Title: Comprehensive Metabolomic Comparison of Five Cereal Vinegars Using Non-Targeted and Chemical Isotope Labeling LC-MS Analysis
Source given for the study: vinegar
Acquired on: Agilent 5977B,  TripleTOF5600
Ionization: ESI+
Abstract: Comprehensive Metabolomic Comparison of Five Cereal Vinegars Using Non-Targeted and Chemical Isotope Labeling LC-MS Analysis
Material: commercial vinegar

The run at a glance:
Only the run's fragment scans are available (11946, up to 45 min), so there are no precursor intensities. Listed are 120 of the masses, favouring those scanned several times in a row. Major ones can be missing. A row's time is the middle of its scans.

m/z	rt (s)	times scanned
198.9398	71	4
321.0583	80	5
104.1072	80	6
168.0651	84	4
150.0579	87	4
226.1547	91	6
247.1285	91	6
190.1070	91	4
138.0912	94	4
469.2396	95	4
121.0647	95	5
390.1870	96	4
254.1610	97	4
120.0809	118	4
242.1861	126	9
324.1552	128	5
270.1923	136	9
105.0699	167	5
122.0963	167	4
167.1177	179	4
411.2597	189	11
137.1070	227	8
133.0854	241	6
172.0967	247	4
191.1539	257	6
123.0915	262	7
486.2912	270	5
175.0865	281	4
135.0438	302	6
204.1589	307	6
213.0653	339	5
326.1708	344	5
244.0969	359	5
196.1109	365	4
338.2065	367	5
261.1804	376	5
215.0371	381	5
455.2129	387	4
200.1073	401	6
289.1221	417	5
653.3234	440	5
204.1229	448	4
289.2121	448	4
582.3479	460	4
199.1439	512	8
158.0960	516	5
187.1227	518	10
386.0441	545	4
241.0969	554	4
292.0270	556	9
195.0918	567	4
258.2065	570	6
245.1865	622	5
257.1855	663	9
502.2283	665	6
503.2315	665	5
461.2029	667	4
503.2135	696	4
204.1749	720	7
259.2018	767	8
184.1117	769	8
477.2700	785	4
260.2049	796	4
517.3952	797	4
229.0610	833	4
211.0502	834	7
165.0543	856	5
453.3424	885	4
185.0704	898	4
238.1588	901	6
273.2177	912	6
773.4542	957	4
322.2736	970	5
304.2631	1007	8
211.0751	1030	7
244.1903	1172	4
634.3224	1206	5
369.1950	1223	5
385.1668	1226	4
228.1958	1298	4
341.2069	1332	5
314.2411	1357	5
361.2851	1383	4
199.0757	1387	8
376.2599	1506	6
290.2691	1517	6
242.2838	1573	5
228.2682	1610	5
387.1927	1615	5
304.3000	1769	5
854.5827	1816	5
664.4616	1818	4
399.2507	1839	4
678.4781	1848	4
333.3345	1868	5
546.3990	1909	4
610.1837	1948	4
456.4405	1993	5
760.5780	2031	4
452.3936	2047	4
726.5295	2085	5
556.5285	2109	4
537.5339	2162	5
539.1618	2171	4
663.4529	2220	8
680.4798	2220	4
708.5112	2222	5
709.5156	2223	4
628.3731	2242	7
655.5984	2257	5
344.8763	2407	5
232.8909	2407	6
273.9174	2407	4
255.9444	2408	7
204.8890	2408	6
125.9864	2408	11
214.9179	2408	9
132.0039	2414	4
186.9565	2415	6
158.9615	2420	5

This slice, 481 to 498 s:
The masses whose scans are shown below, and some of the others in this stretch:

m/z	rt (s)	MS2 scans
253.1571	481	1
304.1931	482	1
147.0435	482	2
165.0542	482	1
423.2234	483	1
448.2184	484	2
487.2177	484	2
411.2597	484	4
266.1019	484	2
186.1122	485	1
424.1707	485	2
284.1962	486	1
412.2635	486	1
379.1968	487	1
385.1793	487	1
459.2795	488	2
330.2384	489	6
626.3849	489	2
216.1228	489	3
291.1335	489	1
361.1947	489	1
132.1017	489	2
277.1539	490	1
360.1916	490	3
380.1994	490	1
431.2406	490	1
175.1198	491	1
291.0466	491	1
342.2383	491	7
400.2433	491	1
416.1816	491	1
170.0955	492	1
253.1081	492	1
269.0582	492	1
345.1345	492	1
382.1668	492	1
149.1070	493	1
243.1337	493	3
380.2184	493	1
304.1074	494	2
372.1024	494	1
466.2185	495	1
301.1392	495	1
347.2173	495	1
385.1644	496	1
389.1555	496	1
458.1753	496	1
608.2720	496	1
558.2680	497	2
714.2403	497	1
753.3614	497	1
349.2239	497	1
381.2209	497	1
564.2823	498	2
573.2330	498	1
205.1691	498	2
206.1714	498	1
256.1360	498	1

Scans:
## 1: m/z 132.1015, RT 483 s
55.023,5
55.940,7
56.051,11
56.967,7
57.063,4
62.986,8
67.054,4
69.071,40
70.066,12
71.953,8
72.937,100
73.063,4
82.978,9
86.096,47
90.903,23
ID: Composition C6H14NO2+; not identified further. Some main peaks are unassigned, so the spectrum may be mixed.

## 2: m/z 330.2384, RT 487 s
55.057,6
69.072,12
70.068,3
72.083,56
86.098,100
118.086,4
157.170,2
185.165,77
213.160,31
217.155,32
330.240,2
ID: Tentative composition C16H32N3O4+. This scan alone may not settle the call. Some main peaks are unassigned, so the spectrum may be mixed.

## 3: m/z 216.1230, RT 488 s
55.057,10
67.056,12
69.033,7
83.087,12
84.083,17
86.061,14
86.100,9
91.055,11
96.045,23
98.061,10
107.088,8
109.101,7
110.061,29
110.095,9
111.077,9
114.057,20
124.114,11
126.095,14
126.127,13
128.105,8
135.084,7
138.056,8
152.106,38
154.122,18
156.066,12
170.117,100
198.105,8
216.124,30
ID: Likely formula C10H17NO4 ([M+H]+, ion C10H18NO4+).
Peak formulas, by exact mass:
216.124 C10H18NO4+ (precursor)
170.117 C9H16NO2+ loss of CH2O2
156.066 C7H10NO3+ loss of C3H8O
154.122 C9H16NO+ loss of CH2O3
152.106 C9H14NO+ loss of CH2O2 + H2O
138.056 C7H8NO2+
110.061 C6H8NO+
109.101 C8H13+
98.061 C5H8NO+
96.045 C5H6NO+
91.055 C7H7+
86.061 C4H8NO+
69.033 C4H5O+
67.056 C5H7+

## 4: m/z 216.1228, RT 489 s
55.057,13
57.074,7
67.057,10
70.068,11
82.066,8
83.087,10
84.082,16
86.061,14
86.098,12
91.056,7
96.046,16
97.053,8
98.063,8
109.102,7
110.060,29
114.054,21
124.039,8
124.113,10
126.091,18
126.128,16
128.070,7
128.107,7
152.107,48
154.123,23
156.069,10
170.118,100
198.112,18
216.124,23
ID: Composition C10H18NO4+; not identified further.
Peak formulas, by exact mass:
216.124 C10H18NO4+ (precursor)
198.112 C10H16NO3+ loss of H2O
170.118 C9H16NO2+ loss of CH2O2
154.123 C9H16NO+ loss of CH2O3
152.107 C9H14NO+ loss of CH2O2 + H2O
128.107 C7H14NO+ loss of C3H4O3
128.070 C6H10NO2+ loss of C4H8O2
126.128 C8H16N+ loss of C2H2O4
126.091 C7H12NO+ loss of C3H6O3
124.113 C8H14N+ loss of C2H4O4
114.054 C5H8NO2+
110.060 C6H8NO+
109.102 C8H13+
96.046 C5H6NO+
86.098 C5H12N+
86.061 C4H8NO+
84.082 C5H10N+
82.066 C5H8N+

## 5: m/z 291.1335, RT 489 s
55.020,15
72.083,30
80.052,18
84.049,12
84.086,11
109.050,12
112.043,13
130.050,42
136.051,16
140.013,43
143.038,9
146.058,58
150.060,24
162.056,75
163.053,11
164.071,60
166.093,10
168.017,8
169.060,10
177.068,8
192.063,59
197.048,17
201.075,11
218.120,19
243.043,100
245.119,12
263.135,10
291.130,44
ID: Tentative composition C15H19N2O4+.

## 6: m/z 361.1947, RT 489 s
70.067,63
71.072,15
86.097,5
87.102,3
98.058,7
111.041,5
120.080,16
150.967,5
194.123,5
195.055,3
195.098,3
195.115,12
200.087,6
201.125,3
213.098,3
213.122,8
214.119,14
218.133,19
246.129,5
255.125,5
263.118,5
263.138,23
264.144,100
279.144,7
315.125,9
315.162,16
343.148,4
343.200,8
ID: Tentative composition C19H26N3O4+. The selected precursor is its M+1 isotope peak.

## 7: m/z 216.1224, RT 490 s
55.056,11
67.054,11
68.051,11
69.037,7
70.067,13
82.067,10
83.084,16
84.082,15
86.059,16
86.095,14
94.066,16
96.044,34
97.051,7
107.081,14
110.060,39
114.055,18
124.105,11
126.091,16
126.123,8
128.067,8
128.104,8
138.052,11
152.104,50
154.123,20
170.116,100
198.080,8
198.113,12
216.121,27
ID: Tentative composition C10H18NO4+. This scan alone may not settle the call.

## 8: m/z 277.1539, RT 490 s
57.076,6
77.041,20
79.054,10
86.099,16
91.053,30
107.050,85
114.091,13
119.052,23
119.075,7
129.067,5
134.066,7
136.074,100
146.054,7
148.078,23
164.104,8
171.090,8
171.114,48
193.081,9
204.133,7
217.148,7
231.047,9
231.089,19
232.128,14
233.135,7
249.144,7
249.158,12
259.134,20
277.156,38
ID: Composition C15H21N2O3+; not identified further.

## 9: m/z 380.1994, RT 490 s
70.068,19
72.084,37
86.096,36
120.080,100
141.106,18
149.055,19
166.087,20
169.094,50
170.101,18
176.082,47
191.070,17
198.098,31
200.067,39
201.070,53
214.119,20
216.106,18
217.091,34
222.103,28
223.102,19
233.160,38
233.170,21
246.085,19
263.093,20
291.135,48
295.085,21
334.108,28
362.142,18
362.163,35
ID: Tentative composition C18H27N4O5+. The selected precursor is its M+1 isotope peak.

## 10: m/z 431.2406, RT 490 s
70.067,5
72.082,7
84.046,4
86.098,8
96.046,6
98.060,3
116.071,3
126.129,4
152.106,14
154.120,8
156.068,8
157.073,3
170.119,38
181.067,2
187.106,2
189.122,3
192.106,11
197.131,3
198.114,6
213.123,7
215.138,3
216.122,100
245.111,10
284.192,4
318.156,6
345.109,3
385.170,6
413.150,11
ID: Possibly a dimer of the ion at 216.122. Fragments with one fitting formula: 170.119 C9H16NO2+, 72.082 C4H10N+.

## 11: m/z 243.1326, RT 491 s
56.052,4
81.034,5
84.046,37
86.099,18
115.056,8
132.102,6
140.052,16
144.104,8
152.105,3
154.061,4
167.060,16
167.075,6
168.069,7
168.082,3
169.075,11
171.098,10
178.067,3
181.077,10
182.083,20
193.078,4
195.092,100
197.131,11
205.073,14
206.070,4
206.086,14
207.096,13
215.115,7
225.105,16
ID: No annotation.

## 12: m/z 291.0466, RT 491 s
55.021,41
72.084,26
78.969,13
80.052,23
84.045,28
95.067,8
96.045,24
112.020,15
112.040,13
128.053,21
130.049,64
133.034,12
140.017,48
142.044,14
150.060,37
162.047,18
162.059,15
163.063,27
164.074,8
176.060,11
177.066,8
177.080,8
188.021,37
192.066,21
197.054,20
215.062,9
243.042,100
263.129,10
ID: Tentative composition C10H15N2O4S2+.

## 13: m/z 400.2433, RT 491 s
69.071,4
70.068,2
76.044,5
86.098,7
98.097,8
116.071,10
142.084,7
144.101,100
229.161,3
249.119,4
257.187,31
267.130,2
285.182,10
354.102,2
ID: Likely formula C19H33N3O6 ([M+H]+, ion C19H34N3O6+).
Peak formulas, by exact mass:
285.182 C14H25N2O4+
257.187 C13H25N2O3+
144.101 C7H14NO2+
116.071 C5H10NO2+
98.097 C6H12N+

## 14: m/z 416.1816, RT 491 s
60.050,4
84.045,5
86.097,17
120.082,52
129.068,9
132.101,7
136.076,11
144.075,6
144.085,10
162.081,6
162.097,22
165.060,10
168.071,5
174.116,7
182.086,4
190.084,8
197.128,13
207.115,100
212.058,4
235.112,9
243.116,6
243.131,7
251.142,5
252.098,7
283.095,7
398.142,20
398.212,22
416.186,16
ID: Likely formula C21H25N3O6 ([M+H]+, ion C21H26N3O6+).

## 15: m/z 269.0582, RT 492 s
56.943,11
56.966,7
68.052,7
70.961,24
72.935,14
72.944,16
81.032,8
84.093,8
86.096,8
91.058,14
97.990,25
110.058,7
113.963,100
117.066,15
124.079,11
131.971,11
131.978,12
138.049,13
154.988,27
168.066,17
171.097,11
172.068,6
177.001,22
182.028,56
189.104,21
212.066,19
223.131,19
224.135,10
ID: Precursor loses SO3 to 189.104.

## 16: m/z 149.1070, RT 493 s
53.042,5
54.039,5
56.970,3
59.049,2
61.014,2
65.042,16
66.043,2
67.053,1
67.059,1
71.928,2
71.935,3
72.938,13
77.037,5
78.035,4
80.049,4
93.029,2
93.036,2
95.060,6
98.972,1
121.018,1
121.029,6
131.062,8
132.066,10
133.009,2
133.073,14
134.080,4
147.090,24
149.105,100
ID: Fragments with one fitting formula: 95.060 C5H7N2+, 78.035 C5H4N+.

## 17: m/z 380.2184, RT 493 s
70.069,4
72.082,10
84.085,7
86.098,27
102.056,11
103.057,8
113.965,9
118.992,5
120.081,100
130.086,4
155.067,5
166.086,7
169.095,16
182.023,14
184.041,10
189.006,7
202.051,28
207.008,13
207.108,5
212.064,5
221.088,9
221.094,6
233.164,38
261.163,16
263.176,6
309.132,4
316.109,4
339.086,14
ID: Fragments with one fitting formula: 120.081 C8H10N+, 102.056 C4H8NO2+, 86.098 C5H12N+. Often a marker: 120.081 (phenylalanine immonium), 86.098 (leucine or isoleucine immonium); isomers are possible.

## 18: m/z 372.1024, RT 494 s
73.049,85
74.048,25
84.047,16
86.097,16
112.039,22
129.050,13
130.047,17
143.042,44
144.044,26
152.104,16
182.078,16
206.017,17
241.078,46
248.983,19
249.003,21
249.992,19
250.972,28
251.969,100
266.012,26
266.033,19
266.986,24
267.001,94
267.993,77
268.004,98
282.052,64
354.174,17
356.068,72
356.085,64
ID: Fragments with one fitting formula: 112.039 C5H6NO2+, 86.097 C5H12N+. Often a marker: 86.097 (leucine or isoleucine immonium); isomers are possible.

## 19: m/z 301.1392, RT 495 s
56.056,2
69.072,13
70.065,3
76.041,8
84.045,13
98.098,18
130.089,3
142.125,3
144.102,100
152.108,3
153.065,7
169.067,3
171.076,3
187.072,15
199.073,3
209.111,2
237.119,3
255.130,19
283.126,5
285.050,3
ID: Likely formula C13H20N2O6 ([M+H]+, ion C13H21N2O6+).
Peak formulas, by exact mass:
187.072 C7H11N2O4+
153.065 C7H9N2O2+
144.102 C7H14NO2+
98.098 C6H12N+
84.045 C4H6NO+

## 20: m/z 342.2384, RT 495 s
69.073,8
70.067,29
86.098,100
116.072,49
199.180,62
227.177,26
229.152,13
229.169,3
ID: Composition C17H32N3O4+; not identified further. This scan alone may not settle the call. Some main peaks are unassigned, so the spectrum may be mixed.

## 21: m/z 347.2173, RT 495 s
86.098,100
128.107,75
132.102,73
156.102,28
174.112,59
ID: Composition C16H31N2O6+; not identified further.
Peak formulas, by exact mass:
174.112 C8H16NO3+
156.102 C8H14NO2+
132.102 C6H14NO2+
128.107 C7H14NO+
86.098 C5H12N+

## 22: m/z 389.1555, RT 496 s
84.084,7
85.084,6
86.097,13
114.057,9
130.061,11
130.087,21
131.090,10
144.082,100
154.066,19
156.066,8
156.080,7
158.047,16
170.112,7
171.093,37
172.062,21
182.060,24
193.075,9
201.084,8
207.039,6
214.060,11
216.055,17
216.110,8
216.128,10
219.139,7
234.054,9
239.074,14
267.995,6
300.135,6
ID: Fragments with one fitting formula: 156.066 C7H10NO3+, 144.082 C10H10N+, 86.097 C5H12N+.

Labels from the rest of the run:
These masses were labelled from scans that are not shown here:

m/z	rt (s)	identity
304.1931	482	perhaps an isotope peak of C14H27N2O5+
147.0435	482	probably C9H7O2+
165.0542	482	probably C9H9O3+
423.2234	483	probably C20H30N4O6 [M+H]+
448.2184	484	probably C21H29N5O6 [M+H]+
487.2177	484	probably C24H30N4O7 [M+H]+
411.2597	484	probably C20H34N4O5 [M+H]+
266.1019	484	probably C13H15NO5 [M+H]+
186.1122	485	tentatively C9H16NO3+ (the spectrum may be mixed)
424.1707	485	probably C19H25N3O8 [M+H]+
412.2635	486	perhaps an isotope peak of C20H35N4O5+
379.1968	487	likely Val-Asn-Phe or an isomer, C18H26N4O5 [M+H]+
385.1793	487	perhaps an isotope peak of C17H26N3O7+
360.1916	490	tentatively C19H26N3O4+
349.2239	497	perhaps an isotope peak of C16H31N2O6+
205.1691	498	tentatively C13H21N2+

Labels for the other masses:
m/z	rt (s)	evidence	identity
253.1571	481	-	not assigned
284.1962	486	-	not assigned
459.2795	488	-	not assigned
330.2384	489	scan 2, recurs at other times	tentatively C16H32N3O4+ (the spectrum may be mixed) (perhaps background, or a peak's tail)
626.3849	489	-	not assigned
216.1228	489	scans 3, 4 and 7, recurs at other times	probably C10H17NO4 [M+H]+ (perhaps background, or a peak's tail)
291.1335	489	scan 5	tentatively C15H19N2O4+
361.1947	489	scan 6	perhaps an isotope peak of C19H26N3O4+
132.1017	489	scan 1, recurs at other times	probably C6H14NO2+ (the spectrum may be mixed) (perhaps background, or a peak's tail)
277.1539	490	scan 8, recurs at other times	probably C15H21N2O3+ (perhaps background, or a peak's tail)
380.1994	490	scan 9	perhaps an isotope peak of C18H27N4O5+
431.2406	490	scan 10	not assigned
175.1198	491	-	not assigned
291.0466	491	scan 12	tentatively C10H15N2O4S2+
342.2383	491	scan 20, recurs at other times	probably C17H32N3O4+ (the spectrum may be mixed) (perhaps background, or a peak's tail)
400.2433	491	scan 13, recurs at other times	probably C19H33N3O6 [M+H]+ (perhaps background, or a peak's tail)
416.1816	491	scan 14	probably C21H25N3O6 [M+H]+
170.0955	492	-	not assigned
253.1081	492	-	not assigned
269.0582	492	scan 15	not assigned
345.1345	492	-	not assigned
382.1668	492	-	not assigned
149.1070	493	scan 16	not assigned
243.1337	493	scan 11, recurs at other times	not assigned (perhaps background, or a peak's tail)
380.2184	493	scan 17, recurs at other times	not assigned (perhaps background, or a peak's tail)
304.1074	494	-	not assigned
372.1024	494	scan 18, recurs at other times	not assigned (perhaps background, or a peak's tail)
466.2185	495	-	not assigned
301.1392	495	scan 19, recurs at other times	probably C13H20N2O6 [M+H]+ (perhaps background, or a peak's tail)
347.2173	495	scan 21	C16H31N2O6+
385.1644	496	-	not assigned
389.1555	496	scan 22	not assigned
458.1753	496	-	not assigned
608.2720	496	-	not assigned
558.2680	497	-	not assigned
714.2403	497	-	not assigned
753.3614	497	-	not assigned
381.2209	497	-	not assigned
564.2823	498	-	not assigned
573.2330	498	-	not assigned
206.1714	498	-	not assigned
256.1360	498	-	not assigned